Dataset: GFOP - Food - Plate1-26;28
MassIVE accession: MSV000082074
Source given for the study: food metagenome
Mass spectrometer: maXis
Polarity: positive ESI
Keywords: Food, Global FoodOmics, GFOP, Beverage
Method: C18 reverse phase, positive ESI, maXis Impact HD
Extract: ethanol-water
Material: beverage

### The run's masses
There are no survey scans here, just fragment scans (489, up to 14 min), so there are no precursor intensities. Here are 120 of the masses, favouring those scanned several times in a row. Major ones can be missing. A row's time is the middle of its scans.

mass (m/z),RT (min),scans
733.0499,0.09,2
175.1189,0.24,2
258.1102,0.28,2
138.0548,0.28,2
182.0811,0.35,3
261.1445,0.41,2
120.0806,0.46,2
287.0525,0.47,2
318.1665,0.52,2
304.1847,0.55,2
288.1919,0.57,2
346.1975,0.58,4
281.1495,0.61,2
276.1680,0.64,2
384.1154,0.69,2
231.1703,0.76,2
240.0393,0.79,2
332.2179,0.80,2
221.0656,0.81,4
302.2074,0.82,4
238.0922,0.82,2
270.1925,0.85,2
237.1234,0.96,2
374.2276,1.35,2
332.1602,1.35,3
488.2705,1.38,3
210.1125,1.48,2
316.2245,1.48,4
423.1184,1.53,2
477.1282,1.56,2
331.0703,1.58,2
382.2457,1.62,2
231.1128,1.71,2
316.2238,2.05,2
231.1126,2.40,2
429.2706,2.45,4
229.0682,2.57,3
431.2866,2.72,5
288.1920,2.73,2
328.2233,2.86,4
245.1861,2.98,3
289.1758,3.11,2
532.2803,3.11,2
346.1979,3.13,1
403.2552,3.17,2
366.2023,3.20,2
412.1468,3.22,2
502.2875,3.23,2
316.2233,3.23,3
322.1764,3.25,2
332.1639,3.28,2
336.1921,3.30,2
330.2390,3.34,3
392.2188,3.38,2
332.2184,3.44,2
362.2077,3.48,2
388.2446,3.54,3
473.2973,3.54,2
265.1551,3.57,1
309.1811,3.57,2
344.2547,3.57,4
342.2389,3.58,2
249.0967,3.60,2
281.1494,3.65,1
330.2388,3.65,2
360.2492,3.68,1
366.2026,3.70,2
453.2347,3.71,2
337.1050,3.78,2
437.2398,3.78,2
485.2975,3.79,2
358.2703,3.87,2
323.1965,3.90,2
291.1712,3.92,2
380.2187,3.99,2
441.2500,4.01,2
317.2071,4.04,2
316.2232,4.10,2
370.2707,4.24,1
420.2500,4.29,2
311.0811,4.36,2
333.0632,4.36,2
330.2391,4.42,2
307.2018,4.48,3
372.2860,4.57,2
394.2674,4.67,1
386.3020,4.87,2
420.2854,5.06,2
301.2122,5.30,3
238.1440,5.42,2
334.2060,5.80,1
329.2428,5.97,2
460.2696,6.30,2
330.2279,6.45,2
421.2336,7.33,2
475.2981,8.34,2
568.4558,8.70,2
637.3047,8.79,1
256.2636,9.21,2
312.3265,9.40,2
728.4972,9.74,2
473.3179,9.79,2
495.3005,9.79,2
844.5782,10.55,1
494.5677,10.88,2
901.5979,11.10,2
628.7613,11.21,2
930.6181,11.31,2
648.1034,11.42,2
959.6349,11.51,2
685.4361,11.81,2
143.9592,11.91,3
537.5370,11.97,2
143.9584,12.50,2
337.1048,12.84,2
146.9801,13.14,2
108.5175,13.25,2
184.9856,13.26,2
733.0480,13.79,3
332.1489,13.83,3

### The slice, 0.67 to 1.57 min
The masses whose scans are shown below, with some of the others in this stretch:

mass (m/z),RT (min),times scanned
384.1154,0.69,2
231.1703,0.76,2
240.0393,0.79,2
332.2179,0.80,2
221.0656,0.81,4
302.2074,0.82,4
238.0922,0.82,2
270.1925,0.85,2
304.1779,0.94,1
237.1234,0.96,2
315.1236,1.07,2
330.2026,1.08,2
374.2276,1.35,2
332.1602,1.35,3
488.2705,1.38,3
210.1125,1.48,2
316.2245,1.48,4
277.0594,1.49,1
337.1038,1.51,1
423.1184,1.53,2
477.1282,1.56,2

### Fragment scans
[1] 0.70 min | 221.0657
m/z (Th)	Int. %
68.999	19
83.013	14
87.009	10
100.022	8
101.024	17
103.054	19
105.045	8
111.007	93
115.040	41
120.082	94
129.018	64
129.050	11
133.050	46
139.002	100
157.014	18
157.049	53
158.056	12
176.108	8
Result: Neutral losses: CH2O2 + H2O to 157.049. Fragments with one fitting formula: 115.040 C5H7O3+, 105.045 C6H5N2+, 83.013 C4H3O2+.

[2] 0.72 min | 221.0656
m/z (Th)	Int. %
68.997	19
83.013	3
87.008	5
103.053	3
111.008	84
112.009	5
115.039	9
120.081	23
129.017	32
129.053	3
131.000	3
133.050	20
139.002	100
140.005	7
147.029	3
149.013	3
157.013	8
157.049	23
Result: Neutral losses: CH2O2 + H2O to 157.049. Fragments with one fitting formula: 133.050 C5H9O4+, 115.039 C5H7O3+, 87.008 C3H3O3+.

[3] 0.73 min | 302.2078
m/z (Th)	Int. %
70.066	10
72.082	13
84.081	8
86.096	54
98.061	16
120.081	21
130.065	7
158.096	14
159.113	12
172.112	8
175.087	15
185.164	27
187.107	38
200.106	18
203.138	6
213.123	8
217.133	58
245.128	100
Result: Ion formula probably C14H28N3O4+.
Peak formulas, by exact mass:
- 70.066 C4H8N+
- 84.081 C5H10N+
- 86.096 C5H12N+
- 98.061 C5H8NO+
- 120.081 C8H10N+
- 130.065 C9H8N+
- 158.096 C11H12N+
- 159.113 C7H15N2O2+
- 172.112 C12H14N+
- 185.164 C10H21N2O+
- 187.107 C8H15N2O3+
- 213.123 C10H17N2O3+
- 217.133 C13H17N2O+

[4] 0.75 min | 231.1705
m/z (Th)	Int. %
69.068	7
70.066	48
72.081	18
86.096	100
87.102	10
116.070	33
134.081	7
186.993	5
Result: [M+H]+ of C11H22N2O3; a weak lead is H-Ile-Val-OH, CCC(C)C(N)C(=O)NC(C(=O)O)C(C)C or something close to it. Likely class: Carboxylic acids and derivatives.
Peak formulas, by exact mass:
- 72.081 C4H10N+
- 86.096 C5H12N+
- 116.070 C5H10NO2+
- 134.081 C5H12NO3+
Ranked candidates for C11H22N2O3 [M+H]+:
- H-Ile-Val-OH, CCC(C)C(N)C(=O)NC(C(=O)O)C(C)C 0.11
- Leucylvaline, CC(C)CC(N)C(=O)NC(C(=O)O)C(C)C 0.09
- none of these 0.80

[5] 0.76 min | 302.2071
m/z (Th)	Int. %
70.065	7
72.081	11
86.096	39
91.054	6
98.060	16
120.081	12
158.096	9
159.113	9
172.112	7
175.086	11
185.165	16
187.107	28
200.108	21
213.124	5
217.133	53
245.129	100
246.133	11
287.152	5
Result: Ion formula probably C14H28N3O4+.
Peak formulas, by exact mass:
- 70.065 C4H8N+
- 72.081 C4H10N+
- 86.096 C5H12N+
- 91.054 C7H7+
- 98.060 C5H8NO+
- 120.081 C8H10N+
- 158.096 C11H12N+
- 159.113 C7H15N2O2+
- 172.112 C12H14N+
- 185.165 C10H21N2O+
- 187.107 C8H15N2O3+
- 213.124 C10H17N2O3+
- 217.133 C13H17N2O+

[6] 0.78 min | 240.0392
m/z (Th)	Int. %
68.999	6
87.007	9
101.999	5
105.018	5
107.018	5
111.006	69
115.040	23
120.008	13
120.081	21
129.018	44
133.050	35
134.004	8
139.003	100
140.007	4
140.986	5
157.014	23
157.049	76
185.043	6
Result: Fragments with one fitting formula: 133.050 C5H9O4+, 87.007 C3H3O3+.

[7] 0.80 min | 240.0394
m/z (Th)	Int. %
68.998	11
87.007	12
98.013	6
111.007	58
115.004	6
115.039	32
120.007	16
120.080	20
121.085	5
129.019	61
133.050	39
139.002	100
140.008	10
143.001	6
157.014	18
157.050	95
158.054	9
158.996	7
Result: Fragments with one fitting formula: 133.050 C5H9O4+, 129.019 C5H5O4+.

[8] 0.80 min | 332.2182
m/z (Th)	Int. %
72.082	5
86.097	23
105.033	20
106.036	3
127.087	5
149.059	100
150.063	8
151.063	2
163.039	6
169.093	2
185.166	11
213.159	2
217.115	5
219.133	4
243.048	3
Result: Ion C15H30N3O5+, likely [M+H]+ of C15H29N3O5; structure open.
Peak formulas, by exact mass:
- 86.097 C5H12N+
- 105.033 C7H5O+
- 127.087 C6H11N2O+
- 149.059 C9H9O2+
- 163.039 C9H7O3+
- 219.133 C9H19N2O4+

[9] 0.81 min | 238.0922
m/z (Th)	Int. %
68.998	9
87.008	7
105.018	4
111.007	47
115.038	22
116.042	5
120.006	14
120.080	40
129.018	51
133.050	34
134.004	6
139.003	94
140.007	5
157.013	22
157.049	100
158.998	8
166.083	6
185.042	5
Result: Ion C8H16NO7+, likely [M+NH4]+ of C8H12O7; structure open. Likely class: Carboxylic acids and derivatives.
Peak formulas, by exact mass:
- 87.008 C3H3O3+
- 115.038 C5H7O3+
- 129.018 C5H5O4+
- 133.050 C5H9O4+
- 157.013 C6H5O5+
- 157.049 C7H9O4+
Ranked candidates for C8H12O7 [M+NH4]+:
- 2-(2-ethoxy-2-oxoethyl)-2-hydroxybutanedioic acid, CCOC(=O)CC(O)(CC(=O)O)C(=O)O 0.24
- 3-ethoxycarbonyl-3-hydroxypentanedioic acid, CCOC(=O)C(O)(CC(=O)O)CC(=O)O 0.06
- none of these 0.70

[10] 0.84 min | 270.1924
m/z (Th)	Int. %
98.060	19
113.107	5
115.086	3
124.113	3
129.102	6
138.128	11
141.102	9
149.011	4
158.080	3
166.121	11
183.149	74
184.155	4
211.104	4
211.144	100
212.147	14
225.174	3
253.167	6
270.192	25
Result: Ion C12H24N5O2+, likely [M+H]+ of C12H23N5O2; structure open. Likely class: Carboxylic acids and derivatives.
Peak formulas, by exact mass:
- 98.060 C5H8NO+
- 113.107 C6H13N2+
- 129.102 C6H13N2O+
- 138.128 C9H16N+
- 141.102 C7H13N2O+
- 166.121 C8H14N4+•
- 183.149 C10H19N2O+
- 211.144 C11H19N2O2+
- 270.192 precursor
Ranked candidates for C12H23N5O2 [M+H]+:
- cyclo(L-Leu-Arg), CC(C)CC1NC(=O)C(CCCNC(=N)N)NC1=O 0.44
- CCC(C)C1NC(=O)C(CCCNC(=N)N)NC1=O (in silico) 0.07
- none of these 0.49

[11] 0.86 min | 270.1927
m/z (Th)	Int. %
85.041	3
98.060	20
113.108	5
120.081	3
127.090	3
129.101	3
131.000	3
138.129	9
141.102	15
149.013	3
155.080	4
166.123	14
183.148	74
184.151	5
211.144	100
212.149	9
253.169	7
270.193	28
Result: Ion C12H24N5O2+, likely [M+H]+ of C12H23N5O2; structure open. Likely class: Carboxylic acids and derivatives.
Peak formulas, by exact mass:
- 98.060 C5H8NO+
- 113.108 C6H13N2+
- 141.102 C7H13N2O+
- 166.123 C10H16NO+
- 183.148 C10H19N2O+
- 211.144 C11H19N2O2+
- 270.193 precursor
Ranked candidates for C12H23N5O2 [M+H]+:
- cyclo(L-Leu-Arg), CC(C)CC1NC(=O)C(CCCNC(=N)N)NC1=O 0.44
- CCC(C)C1NC(=O)C(CCCNC(=N)N)NC1=O (in silico) 0.07
- none of these 0.49

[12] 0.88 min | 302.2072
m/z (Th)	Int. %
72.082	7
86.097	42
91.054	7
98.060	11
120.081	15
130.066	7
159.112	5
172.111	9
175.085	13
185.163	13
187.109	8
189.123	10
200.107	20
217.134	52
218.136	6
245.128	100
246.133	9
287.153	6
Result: Ion formula probably C14H28N3O4+.

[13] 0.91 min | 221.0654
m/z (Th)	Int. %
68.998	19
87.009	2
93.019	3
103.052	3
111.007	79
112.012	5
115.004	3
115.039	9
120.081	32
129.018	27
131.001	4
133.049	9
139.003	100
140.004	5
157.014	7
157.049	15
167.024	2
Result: Elutes with scan 9, and the two masses fit one molecule, C8H12O7, as [M+NH4]+ there and [M+H]+ here. Going by this scan only: Neutral losses: CH2O2 + H2O to 157.049. Fragments with one fitting formula: 115.039 C5H7O3+.

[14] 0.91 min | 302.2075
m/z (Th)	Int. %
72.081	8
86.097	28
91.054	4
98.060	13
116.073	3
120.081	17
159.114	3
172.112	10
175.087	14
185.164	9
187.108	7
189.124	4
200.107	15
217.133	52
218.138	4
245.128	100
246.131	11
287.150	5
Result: Ion formula probably C14H28N3O4+. Much of the strong signal is not assigned to this ion.

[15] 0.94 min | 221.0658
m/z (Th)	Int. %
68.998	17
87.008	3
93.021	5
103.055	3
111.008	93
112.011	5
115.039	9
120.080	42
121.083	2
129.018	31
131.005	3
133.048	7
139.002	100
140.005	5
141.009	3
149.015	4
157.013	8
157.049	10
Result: Appears at about the same time as scan 9, and the two masses fit one molecule, C8H12O7, as [M+NH4]+ there and [M+H]+ here. Going by this scan only: Neutral losses: CH2O2 + H2O to 157.049. Fragments with one fitting formula: 129.018 C5H5O4+, 115.039 C5H7O3+.

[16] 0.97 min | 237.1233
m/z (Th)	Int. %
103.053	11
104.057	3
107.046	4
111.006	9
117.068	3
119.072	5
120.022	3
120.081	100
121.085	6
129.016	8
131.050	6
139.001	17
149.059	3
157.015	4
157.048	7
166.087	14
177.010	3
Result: Ion formula probably C12H17N2O3+. This scan alone may not settle the call.
Peak formulas, by exact mass:
- 103.053 C8H7+
- 120.081 C8H10N+
- 166.087 C9H12NO2+
Ranked candidates for C12H16N2O3 [M+H]+:
- Ala-phe, CC(N)C(=O)NC(Cc1ccccc1)C(=O)O 0.14
- beta-Ala-Phe, NCCC(=O)NC(Cc1ccccc1)C(=O)O 0.11
- none of these 0.75

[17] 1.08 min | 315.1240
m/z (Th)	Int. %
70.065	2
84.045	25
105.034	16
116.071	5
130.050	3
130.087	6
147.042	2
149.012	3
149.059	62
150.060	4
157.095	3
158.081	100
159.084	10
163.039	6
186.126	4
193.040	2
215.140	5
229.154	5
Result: Ion formula probably C18H19O5+. This scan alone may not settle the call. Much of the strong signal is not assigned to this ion.

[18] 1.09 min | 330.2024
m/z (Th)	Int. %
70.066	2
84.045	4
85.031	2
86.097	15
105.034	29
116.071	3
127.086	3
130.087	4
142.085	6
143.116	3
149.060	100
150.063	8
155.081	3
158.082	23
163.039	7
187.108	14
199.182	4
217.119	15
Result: Ion formula probably C15H28N3O5+. Another ion of the same compound would help confirm this.
Peak formulas, by exact mass:
- 84.045 C4H6NO+
- 86.097 C5H12N+
- 105.034 C7H5O+
- 130.087 C6H12NO2+
- 142.085 C7H12NO2+
- 149.060 C9H9O2+
- 163.039 C9H7O3+
- 187.108 C8H15N2O3+
- 217.119 C9H17N2O4+

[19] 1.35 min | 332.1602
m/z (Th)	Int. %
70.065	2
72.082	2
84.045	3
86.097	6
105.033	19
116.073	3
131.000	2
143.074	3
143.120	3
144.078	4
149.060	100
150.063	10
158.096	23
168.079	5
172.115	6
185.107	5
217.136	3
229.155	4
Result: Tentative formulas, best first: C17H22N3O4+, score 0.62. Top candidate: [M+H]+ of C17H21N3O4. If C17H22N3O4+: peaks explained: 185.107 C12H13N2+, 158.096 C11H12N+, 149.060 C9H9O2+, 105.033 C7H5O+, 86.097 C5H12N+.

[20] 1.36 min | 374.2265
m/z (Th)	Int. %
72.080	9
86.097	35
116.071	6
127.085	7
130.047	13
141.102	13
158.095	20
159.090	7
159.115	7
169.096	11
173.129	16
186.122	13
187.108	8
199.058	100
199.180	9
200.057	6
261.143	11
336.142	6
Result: Fragments with one fitting formula: 173.129 C8H17N2O2+, 116.071 C5H10NO2+, 86.097 C5H12N+.

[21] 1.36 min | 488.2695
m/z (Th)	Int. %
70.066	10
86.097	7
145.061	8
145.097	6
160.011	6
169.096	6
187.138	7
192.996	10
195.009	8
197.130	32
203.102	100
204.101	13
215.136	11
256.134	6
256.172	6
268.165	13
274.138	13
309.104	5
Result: Fragments with one fitting formula: 145.097 C6H13N2O2+, 145.061 C5H9N2O3+, 86.097 C5H12N+.

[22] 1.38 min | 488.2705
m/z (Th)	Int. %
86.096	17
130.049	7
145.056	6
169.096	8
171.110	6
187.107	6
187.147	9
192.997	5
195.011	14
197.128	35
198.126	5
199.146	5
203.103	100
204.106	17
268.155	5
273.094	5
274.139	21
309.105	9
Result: Fragments with one fitting formula: 130.049 C5H8NO3+, 86.096 C5H12N+.

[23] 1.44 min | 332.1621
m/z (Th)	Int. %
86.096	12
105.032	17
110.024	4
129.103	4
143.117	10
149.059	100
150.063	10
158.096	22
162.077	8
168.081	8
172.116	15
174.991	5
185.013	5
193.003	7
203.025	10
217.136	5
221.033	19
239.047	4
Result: Fragments with one fitting formula: 158.096 C11H12N+, 86.096 C5H12N+. Tentative formulas, best first: C15H27NO5P+, score 0.40.

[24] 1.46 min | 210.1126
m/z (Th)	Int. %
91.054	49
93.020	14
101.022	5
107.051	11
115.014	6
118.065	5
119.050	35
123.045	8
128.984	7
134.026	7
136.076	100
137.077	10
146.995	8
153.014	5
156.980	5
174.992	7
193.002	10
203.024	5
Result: Tentatively Tyrosine ethyl ester, CCOC(=O)C(N)Cc1ccc(O)cc1 (C11H15NO3, [M+H]+). This spectrum alone may not be enough to confirm it.
Peak formulas, by exact mass:
- 91.054 C7H7+
- 93.020 C5H3NO+•
- 101.022 C4H5O3+
- 118.065 C8H8N+
- 119.050 C8H7O+
- 123.045 C7H7O2+
- 136.076 C8H10NO+
Ranked candidates for C11H15NO3 [M+H]+:
- Tyrosine ethyl ester, CCOC(=O)C(N)Cc1ccc(O)cc1 0.57
- none of these 0.43

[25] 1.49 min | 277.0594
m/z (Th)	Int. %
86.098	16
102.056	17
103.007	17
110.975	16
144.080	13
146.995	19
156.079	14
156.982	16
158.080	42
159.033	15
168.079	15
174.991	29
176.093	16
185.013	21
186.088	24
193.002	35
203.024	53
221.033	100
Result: Reads as metal adduct ion.

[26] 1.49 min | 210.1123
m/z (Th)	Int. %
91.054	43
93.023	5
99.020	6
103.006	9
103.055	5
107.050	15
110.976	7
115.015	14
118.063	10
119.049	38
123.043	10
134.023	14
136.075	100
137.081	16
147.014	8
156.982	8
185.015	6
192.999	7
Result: Likely Tyrosine ethyl ester, CCOC(=O)C(N)Cc1ccc(O)cc1 (C11H15NO3, [M+H]+). Likely class: Carboxylic acids and derivatives.
Peak formulas, by exact mass:
- 91.054 C7H7+ benzyl/tropylium
- 103.055 C8H7+
- 107.050 C7H7O+ hydroxybenzyl
- 119.049 C8H7O+
- 136.075 C8H10NO+ tyrosine immonium
Ranked candidates for C11H15NO3 [M+H]+:
- Tyrosine ethyl ester, CCOC(=O)C(N)Cc1ccc(O)cc1 0.90
- none of these 0.10

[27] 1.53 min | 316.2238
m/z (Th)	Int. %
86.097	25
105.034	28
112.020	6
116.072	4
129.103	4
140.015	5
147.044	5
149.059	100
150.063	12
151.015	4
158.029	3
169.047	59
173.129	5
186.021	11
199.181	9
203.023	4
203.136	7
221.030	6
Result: Ion C15H30N3O4+, likely [M+H]+ of C15H29N3O4; structure open. This scan alone may not settle the call.
Peak formulas, by exact mass:
- 86.097 C5H12N+
- 105.034 C7H5O+
- 147.044 C9H7O2+
- 149.059 C9H9O2+
- 173.129 C8H17N2O2+
- 199.181 C11H23N2O+
Ranked candidates for C15H29N3O4 [M+H]+:
- Leu-Ala-Leu, CC(C)CC(N)C(=O)NC(C)C(=O)NC(CC(C)C)C(=O)O 0.12
- Leu-Leu-Ala, CC(C)CC(N)C(=O)NC(CC(C)C)C(=O)NC(C)C(=O)O 0.11
- Ile-Ile-Ala, CCC(C)C(N)C(=O)NC(C(=O)NC(C)C(=O)O)C(C)CC 0.09
- Leu-Ile-Ala, CCC(C)C(NC(=O)C(N)CC(C)C)C(=O)NC(C)C(=O)O 0.08
- Ile-Leu-Ala, CCC(C)C(N)C(=O)NC(CC(C)C)C(=O)NC(C)C(=O)O 0.07
- none of these 0.53

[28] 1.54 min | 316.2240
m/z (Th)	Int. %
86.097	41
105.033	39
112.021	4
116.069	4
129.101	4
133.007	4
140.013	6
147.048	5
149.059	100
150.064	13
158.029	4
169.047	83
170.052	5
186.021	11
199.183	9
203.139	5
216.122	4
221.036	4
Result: Ion C15H30N3O4+, likely [M+H]+ of C15H29N3O4; structure open. This scan alone may not settle the call.
Peak formulas, by exact mass:
- 86.097 C5H12N+
- 105.033 C7H5O+
- 149.059 C9H9O2+
- 203.139 C9H19N2O3+
Ranked candidates for C15H29N3O4 [M+H]+:
- Leu-Ala-Leu, CC(C)CC(N)C(=O)NC(C)C(=O)NC(CC(C)C)C(=O)O 0.12
- Leu-Leu-Ala, CC(C)CC(N)C(=O)NC(CC(C)C)C(=O)NC(C)C(=O)O 0.11
- Ile-Ile-Ala, CCC(C)C(N)C(=O)NC(C(=O)NC(C)C(=O)O)C(C)CC 0.09
- Leu-Ile-Ala, CCC(C)C(NC(=O)C(N)CC(C)C)C(=O)NC(C)C(=O)O 0.08
- Ile-Leu-Ala, CCC(C)C(N)C(=O)NC(CC(C)C)C(=O)NC(C)C(=O)O 0.07
- none of these 0.53

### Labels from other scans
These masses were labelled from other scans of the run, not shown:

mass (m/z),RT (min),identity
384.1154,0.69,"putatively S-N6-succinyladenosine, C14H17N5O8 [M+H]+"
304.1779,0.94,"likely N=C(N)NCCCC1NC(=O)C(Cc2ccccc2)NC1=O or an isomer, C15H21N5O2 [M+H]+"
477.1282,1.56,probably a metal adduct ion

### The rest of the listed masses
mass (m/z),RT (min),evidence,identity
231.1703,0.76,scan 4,"tentatively H-Ile-Val-OH or an isomer, C11H22N2O3 [M+H]+"
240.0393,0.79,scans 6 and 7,unknown
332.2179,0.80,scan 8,probably C15H29N3O5 [M+H]+
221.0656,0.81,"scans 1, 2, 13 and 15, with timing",probably [M+H]+ of the molecule that gives 238.0922 (C8H12O7)
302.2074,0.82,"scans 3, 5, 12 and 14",tentatively C14H28N3O4+
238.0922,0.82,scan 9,probably C8H12O7 [M+NH4]+
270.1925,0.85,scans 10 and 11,probably C12H23N5O2 [M+H]+
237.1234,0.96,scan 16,tentatively C12H17N2O3+
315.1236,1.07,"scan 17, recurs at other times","tentatively C18H19O5+ (the spectrum may be mixed) (perhaps background, or a peak's tail)"
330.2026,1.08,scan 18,tentatively C15H28N3O5+
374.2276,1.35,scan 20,unknown
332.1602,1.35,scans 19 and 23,unknown
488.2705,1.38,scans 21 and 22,unknown
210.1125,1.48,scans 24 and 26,"likely Tyrosine ethyl ester, C11H15NO3 [M+H]+"
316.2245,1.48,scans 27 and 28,probably C15H29N3O4 [M+H]+
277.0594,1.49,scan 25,probably a metal adduct ion
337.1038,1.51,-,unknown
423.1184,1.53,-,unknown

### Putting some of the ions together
- At 0.82 min, 2 masses probably come from one molecule, C8H12O7: 238.0922 [M+NH4]+ and 221.0656 [M+H]+.